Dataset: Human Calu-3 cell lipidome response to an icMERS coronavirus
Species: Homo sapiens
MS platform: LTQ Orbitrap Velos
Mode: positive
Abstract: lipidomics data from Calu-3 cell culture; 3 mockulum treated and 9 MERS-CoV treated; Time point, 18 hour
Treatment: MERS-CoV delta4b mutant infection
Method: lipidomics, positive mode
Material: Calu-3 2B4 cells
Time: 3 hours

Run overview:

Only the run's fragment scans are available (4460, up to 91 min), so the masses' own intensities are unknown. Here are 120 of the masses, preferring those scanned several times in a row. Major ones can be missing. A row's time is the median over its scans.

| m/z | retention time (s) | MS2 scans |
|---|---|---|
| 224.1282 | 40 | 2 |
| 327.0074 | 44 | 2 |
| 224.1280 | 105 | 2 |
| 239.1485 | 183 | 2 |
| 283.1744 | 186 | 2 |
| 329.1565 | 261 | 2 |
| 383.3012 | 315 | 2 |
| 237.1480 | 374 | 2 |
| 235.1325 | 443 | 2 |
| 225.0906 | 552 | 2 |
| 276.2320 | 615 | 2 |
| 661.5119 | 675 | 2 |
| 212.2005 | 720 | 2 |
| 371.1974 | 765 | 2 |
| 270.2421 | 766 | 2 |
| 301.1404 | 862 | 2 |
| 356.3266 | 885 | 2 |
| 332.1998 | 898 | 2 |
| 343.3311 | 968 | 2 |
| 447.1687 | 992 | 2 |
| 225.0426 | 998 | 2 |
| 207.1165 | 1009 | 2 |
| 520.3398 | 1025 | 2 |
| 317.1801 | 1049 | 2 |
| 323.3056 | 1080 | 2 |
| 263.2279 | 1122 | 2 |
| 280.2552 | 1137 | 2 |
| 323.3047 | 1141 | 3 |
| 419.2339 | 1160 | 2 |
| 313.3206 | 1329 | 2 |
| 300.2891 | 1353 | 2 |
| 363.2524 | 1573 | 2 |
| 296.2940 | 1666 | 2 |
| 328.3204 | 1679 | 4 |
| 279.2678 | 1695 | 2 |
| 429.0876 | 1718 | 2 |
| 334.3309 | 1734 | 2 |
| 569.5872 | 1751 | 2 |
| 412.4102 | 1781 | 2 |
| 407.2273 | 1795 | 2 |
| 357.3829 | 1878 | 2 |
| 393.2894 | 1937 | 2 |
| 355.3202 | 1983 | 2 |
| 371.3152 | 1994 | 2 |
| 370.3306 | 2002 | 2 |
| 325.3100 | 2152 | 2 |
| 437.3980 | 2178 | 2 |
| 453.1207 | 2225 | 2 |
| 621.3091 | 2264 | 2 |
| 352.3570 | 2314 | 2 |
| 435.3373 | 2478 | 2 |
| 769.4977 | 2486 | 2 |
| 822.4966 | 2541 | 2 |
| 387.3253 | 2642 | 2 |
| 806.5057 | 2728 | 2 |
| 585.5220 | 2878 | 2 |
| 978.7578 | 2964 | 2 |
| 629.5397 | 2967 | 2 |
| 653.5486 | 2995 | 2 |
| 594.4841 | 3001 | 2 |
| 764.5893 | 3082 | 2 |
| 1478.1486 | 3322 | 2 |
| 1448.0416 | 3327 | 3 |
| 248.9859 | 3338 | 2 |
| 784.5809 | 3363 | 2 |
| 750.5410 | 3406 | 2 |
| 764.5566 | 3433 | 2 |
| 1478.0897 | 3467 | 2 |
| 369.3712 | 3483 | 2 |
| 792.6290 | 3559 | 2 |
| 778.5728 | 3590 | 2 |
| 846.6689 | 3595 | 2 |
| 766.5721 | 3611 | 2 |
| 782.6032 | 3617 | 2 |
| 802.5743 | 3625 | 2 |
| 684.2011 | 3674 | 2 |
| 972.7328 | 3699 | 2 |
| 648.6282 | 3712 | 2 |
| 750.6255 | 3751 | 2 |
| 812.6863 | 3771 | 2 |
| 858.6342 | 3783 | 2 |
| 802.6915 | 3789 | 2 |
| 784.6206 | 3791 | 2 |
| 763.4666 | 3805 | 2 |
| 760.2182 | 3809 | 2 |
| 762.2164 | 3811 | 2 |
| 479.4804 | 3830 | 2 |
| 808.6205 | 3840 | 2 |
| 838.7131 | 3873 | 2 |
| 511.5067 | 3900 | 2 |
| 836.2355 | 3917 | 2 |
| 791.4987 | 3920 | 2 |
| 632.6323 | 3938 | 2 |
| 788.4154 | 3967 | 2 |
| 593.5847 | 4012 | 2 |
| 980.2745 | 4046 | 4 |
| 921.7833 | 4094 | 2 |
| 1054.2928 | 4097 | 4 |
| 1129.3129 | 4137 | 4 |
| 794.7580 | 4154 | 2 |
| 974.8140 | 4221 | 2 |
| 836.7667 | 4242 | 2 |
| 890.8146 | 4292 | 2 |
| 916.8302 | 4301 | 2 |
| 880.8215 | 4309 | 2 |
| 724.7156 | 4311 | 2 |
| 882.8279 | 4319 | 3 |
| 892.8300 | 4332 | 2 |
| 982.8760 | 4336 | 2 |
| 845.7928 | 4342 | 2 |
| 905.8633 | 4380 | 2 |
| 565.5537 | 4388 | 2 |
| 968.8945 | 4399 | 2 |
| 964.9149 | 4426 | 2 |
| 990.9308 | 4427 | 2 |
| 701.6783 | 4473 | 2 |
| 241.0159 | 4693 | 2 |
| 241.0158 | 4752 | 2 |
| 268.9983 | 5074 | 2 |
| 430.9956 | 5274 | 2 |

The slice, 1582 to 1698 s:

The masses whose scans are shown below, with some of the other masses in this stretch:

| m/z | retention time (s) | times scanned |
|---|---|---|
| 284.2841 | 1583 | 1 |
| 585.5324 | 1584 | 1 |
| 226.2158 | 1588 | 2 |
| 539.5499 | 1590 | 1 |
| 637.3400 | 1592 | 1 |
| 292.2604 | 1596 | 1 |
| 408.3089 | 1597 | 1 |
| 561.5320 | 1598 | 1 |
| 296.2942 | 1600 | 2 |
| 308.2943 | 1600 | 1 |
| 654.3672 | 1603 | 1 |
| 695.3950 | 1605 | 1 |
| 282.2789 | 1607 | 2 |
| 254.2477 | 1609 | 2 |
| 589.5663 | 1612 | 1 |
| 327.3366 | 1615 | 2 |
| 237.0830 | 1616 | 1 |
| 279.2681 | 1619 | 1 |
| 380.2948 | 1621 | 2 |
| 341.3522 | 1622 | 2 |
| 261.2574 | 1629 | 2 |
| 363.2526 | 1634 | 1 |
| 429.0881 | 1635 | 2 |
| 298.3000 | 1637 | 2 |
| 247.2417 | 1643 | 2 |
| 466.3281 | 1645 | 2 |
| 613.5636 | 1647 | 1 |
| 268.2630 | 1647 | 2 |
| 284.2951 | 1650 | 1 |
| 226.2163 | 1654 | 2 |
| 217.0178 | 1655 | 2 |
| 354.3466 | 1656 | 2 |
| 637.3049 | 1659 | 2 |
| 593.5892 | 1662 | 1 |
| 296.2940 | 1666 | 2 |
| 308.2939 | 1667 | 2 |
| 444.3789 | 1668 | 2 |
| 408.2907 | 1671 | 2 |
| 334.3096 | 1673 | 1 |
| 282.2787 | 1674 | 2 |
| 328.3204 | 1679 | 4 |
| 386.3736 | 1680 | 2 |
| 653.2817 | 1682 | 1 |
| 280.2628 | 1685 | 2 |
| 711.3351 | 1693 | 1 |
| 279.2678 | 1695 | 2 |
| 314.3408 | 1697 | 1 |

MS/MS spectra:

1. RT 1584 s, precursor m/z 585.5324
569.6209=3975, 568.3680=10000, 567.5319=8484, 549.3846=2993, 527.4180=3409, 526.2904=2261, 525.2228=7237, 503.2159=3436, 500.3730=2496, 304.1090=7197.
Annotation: Tentative composition C36H70N2NaO2+. This ion alone may not settle the call.

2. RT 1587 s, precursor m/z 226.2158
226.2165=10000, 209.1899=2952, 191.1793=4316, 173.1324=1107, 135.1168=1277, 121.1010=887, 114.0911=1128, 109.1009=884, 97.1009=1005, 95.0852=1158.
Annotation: Composition C14H28NO+; not identified further. Class: Fatty Acyls.
Fragment ions: 95.0852 = C7H11+; 97.1009 = C7H13+; 109.1009 = C8H13+; 114.0911 = C6H12NO+; 121.1010 = C9H13+; 191.1793 = C14H23+ (H2O + NH3 lost); 209.1899 = C14H25O+ (NH3 lost); 226.2165 = precursor

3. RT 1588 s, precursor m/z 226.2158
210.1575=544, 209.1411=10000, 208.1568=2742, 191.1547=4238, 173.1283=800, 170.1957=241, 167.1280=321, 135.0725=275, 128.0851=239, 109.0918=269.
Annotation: Composition C14H28NO+; not identified further. This scan alone may not settle the call. Some main peaks are unassigned, so the spectrum may be mixed.

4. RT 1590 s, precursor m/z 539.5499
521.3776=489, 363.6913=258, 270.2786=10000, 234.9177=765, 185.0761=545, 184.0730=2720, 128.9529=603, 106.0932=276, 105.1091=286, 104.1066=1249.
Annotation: Tentative composition C34H71N2O2+.
Fragment ions: 104.1066 = C5H14NO+; 270.2786 = C17H36NO+

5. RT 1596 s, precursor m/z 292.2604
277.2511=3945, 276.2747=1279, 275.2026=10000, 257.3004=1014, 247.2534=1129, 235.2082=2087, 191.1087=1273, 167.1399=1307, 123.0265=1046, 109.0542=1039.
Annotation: Tentative composition C17H35NNaO+. This ion alone may not settle the call. Some main peaks are unassigned, so the spectrum may be mixed.

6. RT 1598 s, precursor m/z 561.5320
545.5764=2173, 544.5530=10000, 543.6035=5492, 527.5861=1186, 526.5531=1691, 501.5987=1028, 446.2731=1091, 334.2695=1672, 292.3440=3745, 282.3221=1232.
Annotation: Tentative composition C34H70N2NaO2+. This ion alone may not settle the call. Some main peaks are unassigned, so the spectrum may be mixed.

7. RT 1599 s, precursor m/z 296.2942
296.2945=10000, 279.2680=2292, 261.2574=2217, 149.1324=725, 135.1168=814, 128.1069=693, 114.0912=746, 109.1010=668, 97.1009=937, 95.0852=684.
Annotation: Composition C19H38NO+; not identified further.
Fragment ions: 95.0852 = C7H11+; 97.1009 = C7H13+; 109.1010 = C8H13+; 114.0912 = C6H12NO+; 128.1069 = C7H14NO+; 135.1168 = C10H15+; 149.1324 = C11H17+; 261.2574 = C19H33+ (H2O + NH3 lost); 279.2680 = C19H35O+ (NH3 lost); 296.2945 = precursor

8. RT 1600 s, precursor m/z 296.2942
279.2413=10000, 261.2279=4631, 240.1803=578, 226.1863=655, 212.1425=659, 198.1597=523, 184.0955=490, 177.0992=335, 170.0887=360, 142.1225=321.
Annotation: Composition C19H38NO+; not identified further. This scan alone may not settle the call. Some main peaks are unassigned, so the spectrum may be mixed.

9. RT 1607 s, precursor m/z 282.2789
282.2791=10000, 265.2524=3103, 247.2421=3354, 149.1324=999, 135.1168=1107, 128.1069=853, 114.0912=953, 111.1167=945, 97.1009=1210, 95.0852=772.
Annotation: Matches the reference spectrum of FA 18:1 amide: C18H35NO, ion [M+H]+. (fatty acid amide).
Fragment ions: 95.0852 = C7H11+; 97.1009 = C7H13+; 111.1167 = C8H15+; 114.0912 = C6H12NO+; 128.1069 = C7H14NO+; 135.1168 = C10H15+; 149.1324 = C11H17+; 247.2421 = C18H31+ (H2O + NH3 lost); 265.2524 = C18H33O+ (NH3 lost); 282.2791 = precursor

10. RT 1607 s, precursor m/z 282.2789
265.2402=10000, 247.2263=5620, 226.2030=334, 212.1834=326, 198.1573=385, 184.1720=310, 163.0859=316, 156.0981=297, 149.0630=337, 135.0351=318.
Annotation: Composition C18H36NO+; not identified further. This scan alone may not settle the call.

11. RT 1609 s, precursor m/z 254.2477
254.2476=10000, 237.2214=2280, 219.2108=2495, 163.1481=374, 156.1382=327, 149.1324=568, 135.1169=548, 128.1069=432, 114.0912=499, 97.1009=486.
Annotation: Ion C16H32NO+, likely [M+H]+ of C16H31NO; structure open. Class: Fatty Acyls.
Fragment ions: 97.1009 = C7H13+; 114.0912 = C6H12NO+; 128.1069 = C7H14NO+; 135.1169 = C10H15+; 156.1382 = C9H18NO+ (C7H14 lost); 219.2108 = C16H27+ (H2O + NH3 lost); 237.2214 = C16H29O+ (NH3 lost); 254.2476 = precursor

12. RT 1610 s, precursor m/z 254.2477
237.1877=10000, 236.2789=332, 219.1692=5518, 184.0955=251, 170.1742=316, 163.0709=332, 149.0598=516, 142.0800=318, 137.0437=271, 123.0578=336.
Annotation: Composition C16H32NO+; not identified further. This scan alone may not settle the call. Some main peaks are unassigned, so the spectrum may be mixed.

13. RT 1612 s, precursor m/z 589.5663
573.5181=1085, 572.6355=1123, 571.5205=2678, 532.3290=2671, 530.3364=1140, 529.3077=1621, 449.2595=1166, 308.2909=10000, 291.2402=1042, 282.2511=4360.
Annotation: Tentative composition C38H73N2O2+. Some main peaks are unassigned, so the spectrum may be mixed.

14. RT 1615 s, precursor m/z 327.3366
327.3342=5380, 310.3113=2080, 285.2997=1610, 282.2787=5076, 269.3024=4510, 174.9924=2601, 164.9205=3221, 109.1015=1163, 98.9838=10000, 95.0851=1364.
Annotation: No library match. No formula scored well. Precursor loses NH3 to 310.3113, C2H7N to 282.2787. By mass alone: 109.1015 C8H13+, 95.0851 C7H11+.

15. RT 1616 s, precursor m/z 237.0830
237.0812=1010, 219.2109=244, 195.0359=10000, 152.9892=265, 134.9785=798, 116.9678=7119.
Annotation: Likely inorganic or metal-containing ion.

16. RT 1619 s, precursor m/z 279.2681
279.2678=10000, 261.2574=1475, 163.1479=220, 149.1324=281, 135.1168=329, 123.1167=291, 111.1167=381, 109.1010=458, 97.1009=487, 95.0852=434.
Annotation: Tentatively the lipid FA 19:1 (C19H36O2, [M+H-H2O]+).
Fragment ions: 95.0852 = C7H11+; 97.1009 = C7H13+; 109.1010 = C8H13+; 111.1167 = C8H15+; 123.1167 = C9H15+; 135.1168 = C10H15+; 149.1324 = C11H17+; 163.1479 = C12H19+; 261.2574 = C19H33+ (H2O lost); 279.2678 = precursor

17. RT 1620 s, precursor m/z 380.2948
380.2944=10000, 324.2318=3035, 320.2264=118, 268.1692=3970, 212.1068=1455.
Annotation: Ion C26H38NO+, likely [M+H]+ of C26H37NO; structure open.
Fragment ions: 212.1068 = C14H14NO+; 268.1692 = C18H22NO+; 324.2318 = C22H30NO+ (C4H8 lost); 380.2944 = precursor
Candidates for C26H37NO [M+H]+, with the chance of each: 2-phenyl-N-(2,4,6-tritert-butylphenyl)acetamide, CC(C)(C)c1cc(C(C)(C)C)c(NC(=O)Cc2ccccc2)c(C(C)(C)C)c1 (0.22); Cc1ccc(C(=O)Nc2c(C(C)(C)C)cc(C(C)(C)C)cc2C(C)(C)C)cc1 (in silico) (0.04); not listed (0.74)

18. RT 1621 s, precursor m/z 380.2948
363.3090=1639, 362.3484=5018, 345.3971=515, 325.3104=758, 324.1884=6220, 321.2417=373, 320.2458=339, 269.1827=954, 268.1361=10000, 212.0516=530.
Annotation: Composition C26H38NO+; not identified further. This scan alone may not settle the call.

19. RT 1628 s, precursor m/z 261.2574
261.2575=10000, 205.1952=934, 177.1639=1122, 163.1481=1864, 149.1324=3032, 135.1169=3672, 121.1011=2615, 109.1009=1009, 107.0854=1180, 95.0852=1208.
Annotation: Composition C19H33+; not identified further. Class: Unsaturated hydrocarbons.
Fragment ions: 95.0852 = C7H11+; 107.0854 = C8H11+; 109.1009 = C8H13+; 121.1011 = C9H13+; 135.1169 = C10H15+; 149.1324 = C11H17+; 163.1481 = C12H19+ (C7H14 lost); 177.1639 = C13H21+ (C6H12 lost); 205.1952 = C15H25+ (C4H8 lost); 261.2575 = precursor

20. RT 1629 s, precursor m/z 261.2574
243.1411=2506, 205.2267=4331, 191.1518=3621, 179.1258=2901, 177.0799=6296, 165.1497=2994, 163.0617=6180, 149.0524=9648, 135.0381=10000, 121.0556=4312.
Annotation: Composition C19H33+; not identified further. This scan alone may not settle the call. Some main peaks are unassigned, so the spectrum may be mixed.

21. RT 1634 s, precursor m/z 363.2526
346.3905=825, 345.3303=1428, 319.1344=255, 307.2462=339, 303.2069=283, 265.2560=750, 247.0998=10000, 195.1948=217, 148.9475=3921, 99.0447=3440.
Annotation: Tentative composition C22H35O4+. This scan alone may not settle the call. Some main peaks are unassigned, so the spectrum may be mixed.

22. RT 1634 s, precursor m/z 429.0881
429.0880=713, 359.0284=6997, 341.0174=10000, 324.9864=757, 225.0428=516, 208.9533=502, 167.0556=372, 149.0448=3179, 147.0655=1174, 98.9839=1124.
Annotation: Likely siloxane background ion.

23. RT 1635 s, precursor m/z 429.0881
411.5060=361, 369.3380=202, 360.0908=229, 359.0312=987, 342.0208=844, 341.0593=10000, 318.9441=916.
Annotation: Likely siloxane background ion. This scan alone may not settle the call.

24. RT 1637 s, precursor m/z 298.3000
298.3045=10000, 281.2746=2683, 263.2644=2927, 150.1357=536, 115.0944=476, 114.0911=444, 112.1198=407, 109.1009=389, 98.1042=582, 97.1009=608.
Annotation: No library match. No formula scored well. Precursor loses NH3 to 281.2746, H2O + NH3 to 263.2644. By mass alone: 97.1009 C7H13+.

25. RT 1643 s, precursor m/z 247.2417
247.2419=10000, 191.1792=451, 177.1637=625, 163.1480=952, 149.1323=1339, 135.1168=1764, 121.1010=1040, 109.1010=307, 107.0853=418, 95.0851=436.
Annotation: Composition C18H31+; not identified further.
Fragment ions: 95.0851 = C7H11+; 107.0853 = C8H11+; 109.1010 = C8H13+; 121.1010 = C9H13+; 135.1168 = C10H15+; 149.1323 = C11H17+ (C7H14 lost); 163.1480 = C12H19+ (C6H12 lost); 177.1637 = C13H21+ (C5H10 lost); 191.1792 = C14H23+ (C4H8 lost); 247.2419 = precursor

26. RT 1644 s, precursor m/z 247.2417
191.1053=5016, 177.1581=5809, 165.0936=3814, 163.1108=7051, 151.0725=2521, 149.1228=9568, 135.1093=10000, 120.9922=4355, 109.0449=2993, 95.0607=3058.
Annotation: Composition C18H31+; not identified further. This scan alone may not settle the call. Some main peaks are unassigned, so the spectrum may be mixed.

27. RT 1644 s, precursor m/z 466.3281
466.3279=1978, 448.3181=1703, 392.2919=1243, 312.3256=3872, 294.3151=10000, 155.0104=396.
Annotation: Ion C23H49NO6P+, likely [M+H]+ of C23H48NO6P; structure open. Class: Glycerophospholipids.
Fragment ions: 294.3151 = C20H40N+; 312.3256 = C20H42NO+; 392.2919 = C20H43NO4P+ (C3H6O2 lost); 448.3181 = C23H47NO5P+ (H2O lost); 466.3279 = precursor

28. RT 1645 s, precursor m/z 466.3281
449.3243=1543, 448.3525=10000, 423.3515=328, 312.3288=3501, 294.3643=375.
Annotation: Composition C23H49NO6P+; not identified further. This scan alone may not settle the call. Some main peaks are unassigned, so the spectrum may be mixed.

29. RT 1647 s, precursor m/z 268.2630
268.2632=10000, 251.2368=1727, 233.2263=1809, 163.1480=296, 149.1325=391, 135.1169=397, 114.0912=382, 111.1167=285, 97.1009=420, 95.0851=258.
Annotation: Composition C17H34NO+; not identified further.
Fragment ions: 95.0851 = C7H11+; 97.1009 = C7H13+; 111.1167 = C8H15+; 114.0912 = C6H12NO+; 135.1169 = C10H15+; 233.2263 = C17H29+ (H2O + NH3 lost); 251.2368 = C17H31O+ (NH3 lost); 268.2632 = precursor

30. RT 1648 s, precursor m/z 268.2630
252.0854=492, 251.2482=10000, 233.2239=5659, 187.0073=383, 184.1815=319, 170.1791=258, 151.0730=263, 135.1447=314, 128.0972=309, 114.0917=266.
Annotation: Composition C17H34NO+; not identified further. This scan alone may not settle the call. Some main peaks are unassigned, so the spectrum may be mixed.

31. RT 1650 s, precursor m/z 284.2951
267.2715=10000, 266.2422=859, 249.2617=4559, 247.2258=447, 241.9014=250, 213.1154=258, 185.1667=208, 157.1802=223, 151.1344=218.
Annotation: Tentative composition C18H38NO+. This scan alone may not settle the call.

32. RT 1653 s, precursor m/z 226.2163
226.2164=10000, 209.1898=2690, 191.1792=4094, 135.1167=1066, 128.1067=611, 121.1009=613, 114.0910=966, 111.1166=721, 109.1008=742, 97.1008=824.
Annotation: Composition C14H28NO+; not identified further. Class: Fatty Acyls.
Fragment ions: 97.1008 = C7H13+; 109.1008 = C8H13+; 111.1166 = C8H15+; 114.0910 = C6H12NO+; 121.1009 = C9H13+; 128.1067 = C7H14NO+ (C7H14 lost); 191.1792 = C14H23+ (H2O + NH3 lost); 209.1898 = C14H25O+ (NH3 lost); 226.2164 = precursor

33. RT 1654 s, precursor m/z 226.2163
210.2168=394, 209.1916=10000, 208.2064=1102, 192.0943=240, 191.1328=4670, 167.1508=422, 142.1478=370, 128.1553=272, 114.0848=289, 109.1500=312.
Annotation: Composition C14H28NO+; not identified further. This scan alone may not settle the call.

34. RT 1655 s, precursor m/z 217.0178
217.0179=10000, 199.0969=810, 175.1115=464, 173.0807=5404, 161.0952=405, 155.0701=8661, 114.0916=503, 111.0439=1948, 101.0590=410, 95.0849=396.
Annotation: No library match. No formula scored well. By mass alone: 111.0439 C6H7O2+.

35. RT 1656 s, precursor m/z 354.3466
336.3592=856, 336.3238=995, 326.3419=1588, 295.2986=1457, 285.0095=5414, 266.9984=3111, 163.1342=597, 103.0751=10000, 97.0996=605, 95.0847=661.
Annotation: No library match. No formula scored well. By mass alone: 103.0751 C5H11O2+, 95.0847 C7H11+.

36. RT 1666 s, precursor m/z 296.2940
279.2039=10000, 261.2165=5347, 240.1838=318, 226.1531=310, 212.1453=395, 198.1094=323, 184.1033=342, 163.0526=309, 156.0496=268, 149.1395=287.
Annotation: Composition C19H38NO+; not identified further. This scan alone may not settle the call. Some main peaks are unassigned, so the spectrum may be mixed.

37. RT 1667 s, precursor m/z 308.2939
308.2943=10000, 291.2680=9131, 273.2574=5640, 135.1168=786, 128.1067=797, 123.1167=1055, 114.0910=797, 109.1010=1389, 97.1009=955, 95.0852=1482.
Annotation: Composition C20H38NO+; not identified further.
Fragment ions: 95.0852 = C7H11+; 97.1009 = C7H13+; 109.1010 = C8H13+; 114.0910 = C6H12NO+; 123.1167 = C9H15+; 128.1067 = C7H14NO+; 135.1168 = C10H15+; 273.2574 = C20H33+ (H2O + NH3 lost); 291.2680 = C20H35O+ (NH3 lost); 308.2943 = precursor

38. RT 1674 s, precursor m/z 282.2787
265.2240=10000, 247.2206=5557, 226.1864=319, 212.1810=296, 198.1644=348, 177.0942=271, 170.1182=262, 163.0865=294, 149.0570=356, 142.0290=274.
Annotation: Tentative composition C18H36NO+. This scan alone may not settle the call. Some main peaks are unassigned, so the spectrum may be mixed.

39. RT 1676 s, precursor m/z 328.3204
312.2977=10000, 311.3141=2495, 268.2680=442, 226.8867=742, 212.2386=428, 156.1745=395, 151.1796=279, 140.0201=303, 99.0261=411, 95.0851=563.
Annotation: Tentative composition C20H42NO2+. Some main peaks are unassigned, so the spectrum may be mixed.

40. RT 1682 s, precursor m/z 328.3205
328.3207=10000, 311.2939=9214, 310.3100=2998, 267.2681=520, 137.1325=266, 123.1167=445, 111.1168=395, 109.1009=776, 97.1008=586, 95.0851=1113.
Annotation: [M+H]+ of C20H41NO2; probably NAE 18:0, CCCCCCCCCCCCCCCCCC(=O)NCCO or a near isomer. Class: Organonitrogen compounds.
Fragment ions: 95.0851 = C7H11+; 97.1008 = C7H13+; 109.1009 = C8H13+; 111.1168 = C8H15+; 123.1167 = C9H15+; 267.2681 = C18H35O+ (C2H7NO lost); 310.3100 = C20H40NO+ (H2O lost); 311.2939 = C20H39O2+ (NH3 lost); 328.3207 = precursor

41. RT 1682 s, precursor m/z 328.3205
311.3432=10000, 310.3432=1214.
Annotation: Composition C20H42NO2+; not identified further. Some main peaks are unassigned, so the spectrum may be mixed.

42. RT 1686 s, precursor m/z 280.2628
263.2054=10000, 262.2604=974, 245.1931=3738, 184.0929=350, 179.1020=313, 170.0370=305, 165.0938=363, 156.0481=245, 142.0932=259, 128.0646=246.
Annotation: Composition C18H34NO+; not identified further. This scan alone may not settle the call. Some main peaks are unassigned, so the spectrum may be mixed.

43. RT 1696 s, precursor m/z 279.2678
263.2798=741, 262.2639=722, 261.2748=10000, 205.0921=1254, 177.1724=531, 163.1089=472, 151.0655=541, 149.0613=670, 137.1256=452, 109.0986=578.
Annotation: Composition C19H35O+; not identified further. This scan alone may not settle the call. Some main peaks are unassigned, so the spectrum may be mixed.

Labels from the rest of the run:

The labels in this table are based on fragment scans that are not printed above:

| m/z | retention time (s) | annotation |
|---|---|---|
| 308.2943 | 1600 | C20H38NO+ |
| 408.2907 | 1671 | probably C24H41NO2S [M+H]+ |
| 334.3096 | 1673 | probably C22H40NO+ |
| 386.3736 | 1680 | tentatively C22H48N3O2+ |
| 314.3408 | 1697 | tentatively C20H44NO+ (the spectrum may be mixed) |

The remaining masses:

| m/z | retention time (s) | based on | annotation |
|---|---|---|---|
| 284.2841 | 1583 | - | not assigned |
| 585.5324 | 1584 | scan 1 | tentatively C36H70N2NaO2+ |
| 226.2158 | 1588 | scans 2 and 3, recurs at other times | C14H28NO+ (perhaps background, or a peak's tail) |
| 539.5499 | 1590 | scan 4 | tentatively C34H71N2O2+ |
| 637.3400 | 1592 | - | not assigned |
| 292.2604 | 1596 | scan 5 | tentatively C17H35NNaO+ (the spectrum may be mixed) |
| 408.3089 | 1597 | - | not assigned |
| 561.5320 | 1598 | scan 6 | tentatively C34H70N2NaO2+ (the spectrum may be mixed) |
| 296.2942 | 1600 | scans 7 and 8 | C19H38NO+ |
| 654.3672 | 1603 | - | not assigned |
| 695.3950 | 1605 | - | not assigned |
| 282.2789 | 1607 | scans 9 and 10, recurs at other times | putatively FA 18:1 amide, C18H35NO [M+H]+, usually a lab contaminant (perhaps background, or a peak's tail) |
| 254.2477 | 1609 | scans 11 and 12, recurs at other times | probably C16H31NO [M+H]+ (perhaps background, or a peak's tail) |
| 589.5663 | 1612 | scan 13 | tentatively C38H73N2O2+ (the spectrum may be mixed) |
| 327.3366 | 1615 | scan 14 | not assigned |
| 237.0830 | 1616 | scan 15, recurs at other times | probably an inorganic or metal-containing ion (perhaps background, or a peak's tail) |
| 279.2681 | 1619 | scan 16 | tentatively FA 19:1, C19H36O2 [M+H-H2O]+ |
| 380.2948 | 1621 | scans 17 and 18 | probably C26H37NO [M+H]+ |
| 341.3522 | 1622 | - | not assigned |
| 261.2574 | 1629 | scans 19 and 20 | C19H33+ |
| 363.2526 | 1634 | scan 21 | tentatively C22H35O4+ (the spectrum may be mixed) |
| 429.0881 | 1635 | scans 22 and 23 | probably a siloxane background ion |
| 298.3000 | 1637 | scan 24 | not assigned |
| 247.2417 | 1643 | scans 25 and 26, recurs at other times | C18H31+ (perhaps background, or a peak's tail) |
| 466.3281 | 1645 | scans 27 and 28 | probably C23H48NO6P [M+H]+ |
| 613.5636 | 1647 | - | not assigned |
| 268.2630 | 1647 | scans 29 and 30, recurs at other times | C17H34NO+ (perhaps background, or a peak's tail) |
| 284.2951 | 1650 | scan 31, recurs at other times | tentatively C18H38NO+ (perhaps background, or a peak's tail) |
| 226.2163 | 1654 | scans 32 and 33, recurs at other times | C14H28NO+ (perhaps background, or a peak's tail) |
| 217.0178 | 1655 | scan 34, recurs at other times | not assigned (perhaps background, or a peak's tail) |
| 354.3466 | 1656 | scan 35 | not assigned |
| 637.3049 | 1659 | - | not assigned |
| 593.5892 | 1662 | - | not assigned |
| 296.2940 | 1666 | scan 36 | probably C19H38NO+ (the spectrum may be mixed) |
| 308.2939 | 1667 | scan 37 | C20H38NO+ |
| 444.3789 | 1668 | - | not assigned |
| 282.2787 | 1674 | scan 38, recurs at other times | tentatively C18H36NO+ (the spectrum may be mixed) (perhaps background, or a peak's tail) |
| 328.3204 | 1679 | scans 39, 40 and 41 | likely NAE 18:0 or an isomer, C20H41NO2 [M+H]+ |
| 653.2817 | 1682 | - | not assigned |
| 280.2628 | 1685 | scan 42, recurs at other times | probably C18H34NO+ (the spectrum may be mixed) (perhaps background, or a peak's tail) |
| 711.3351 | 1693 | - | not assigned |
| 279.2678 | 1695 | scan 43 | probably C19H35O+ (the spectrum may be mixed) |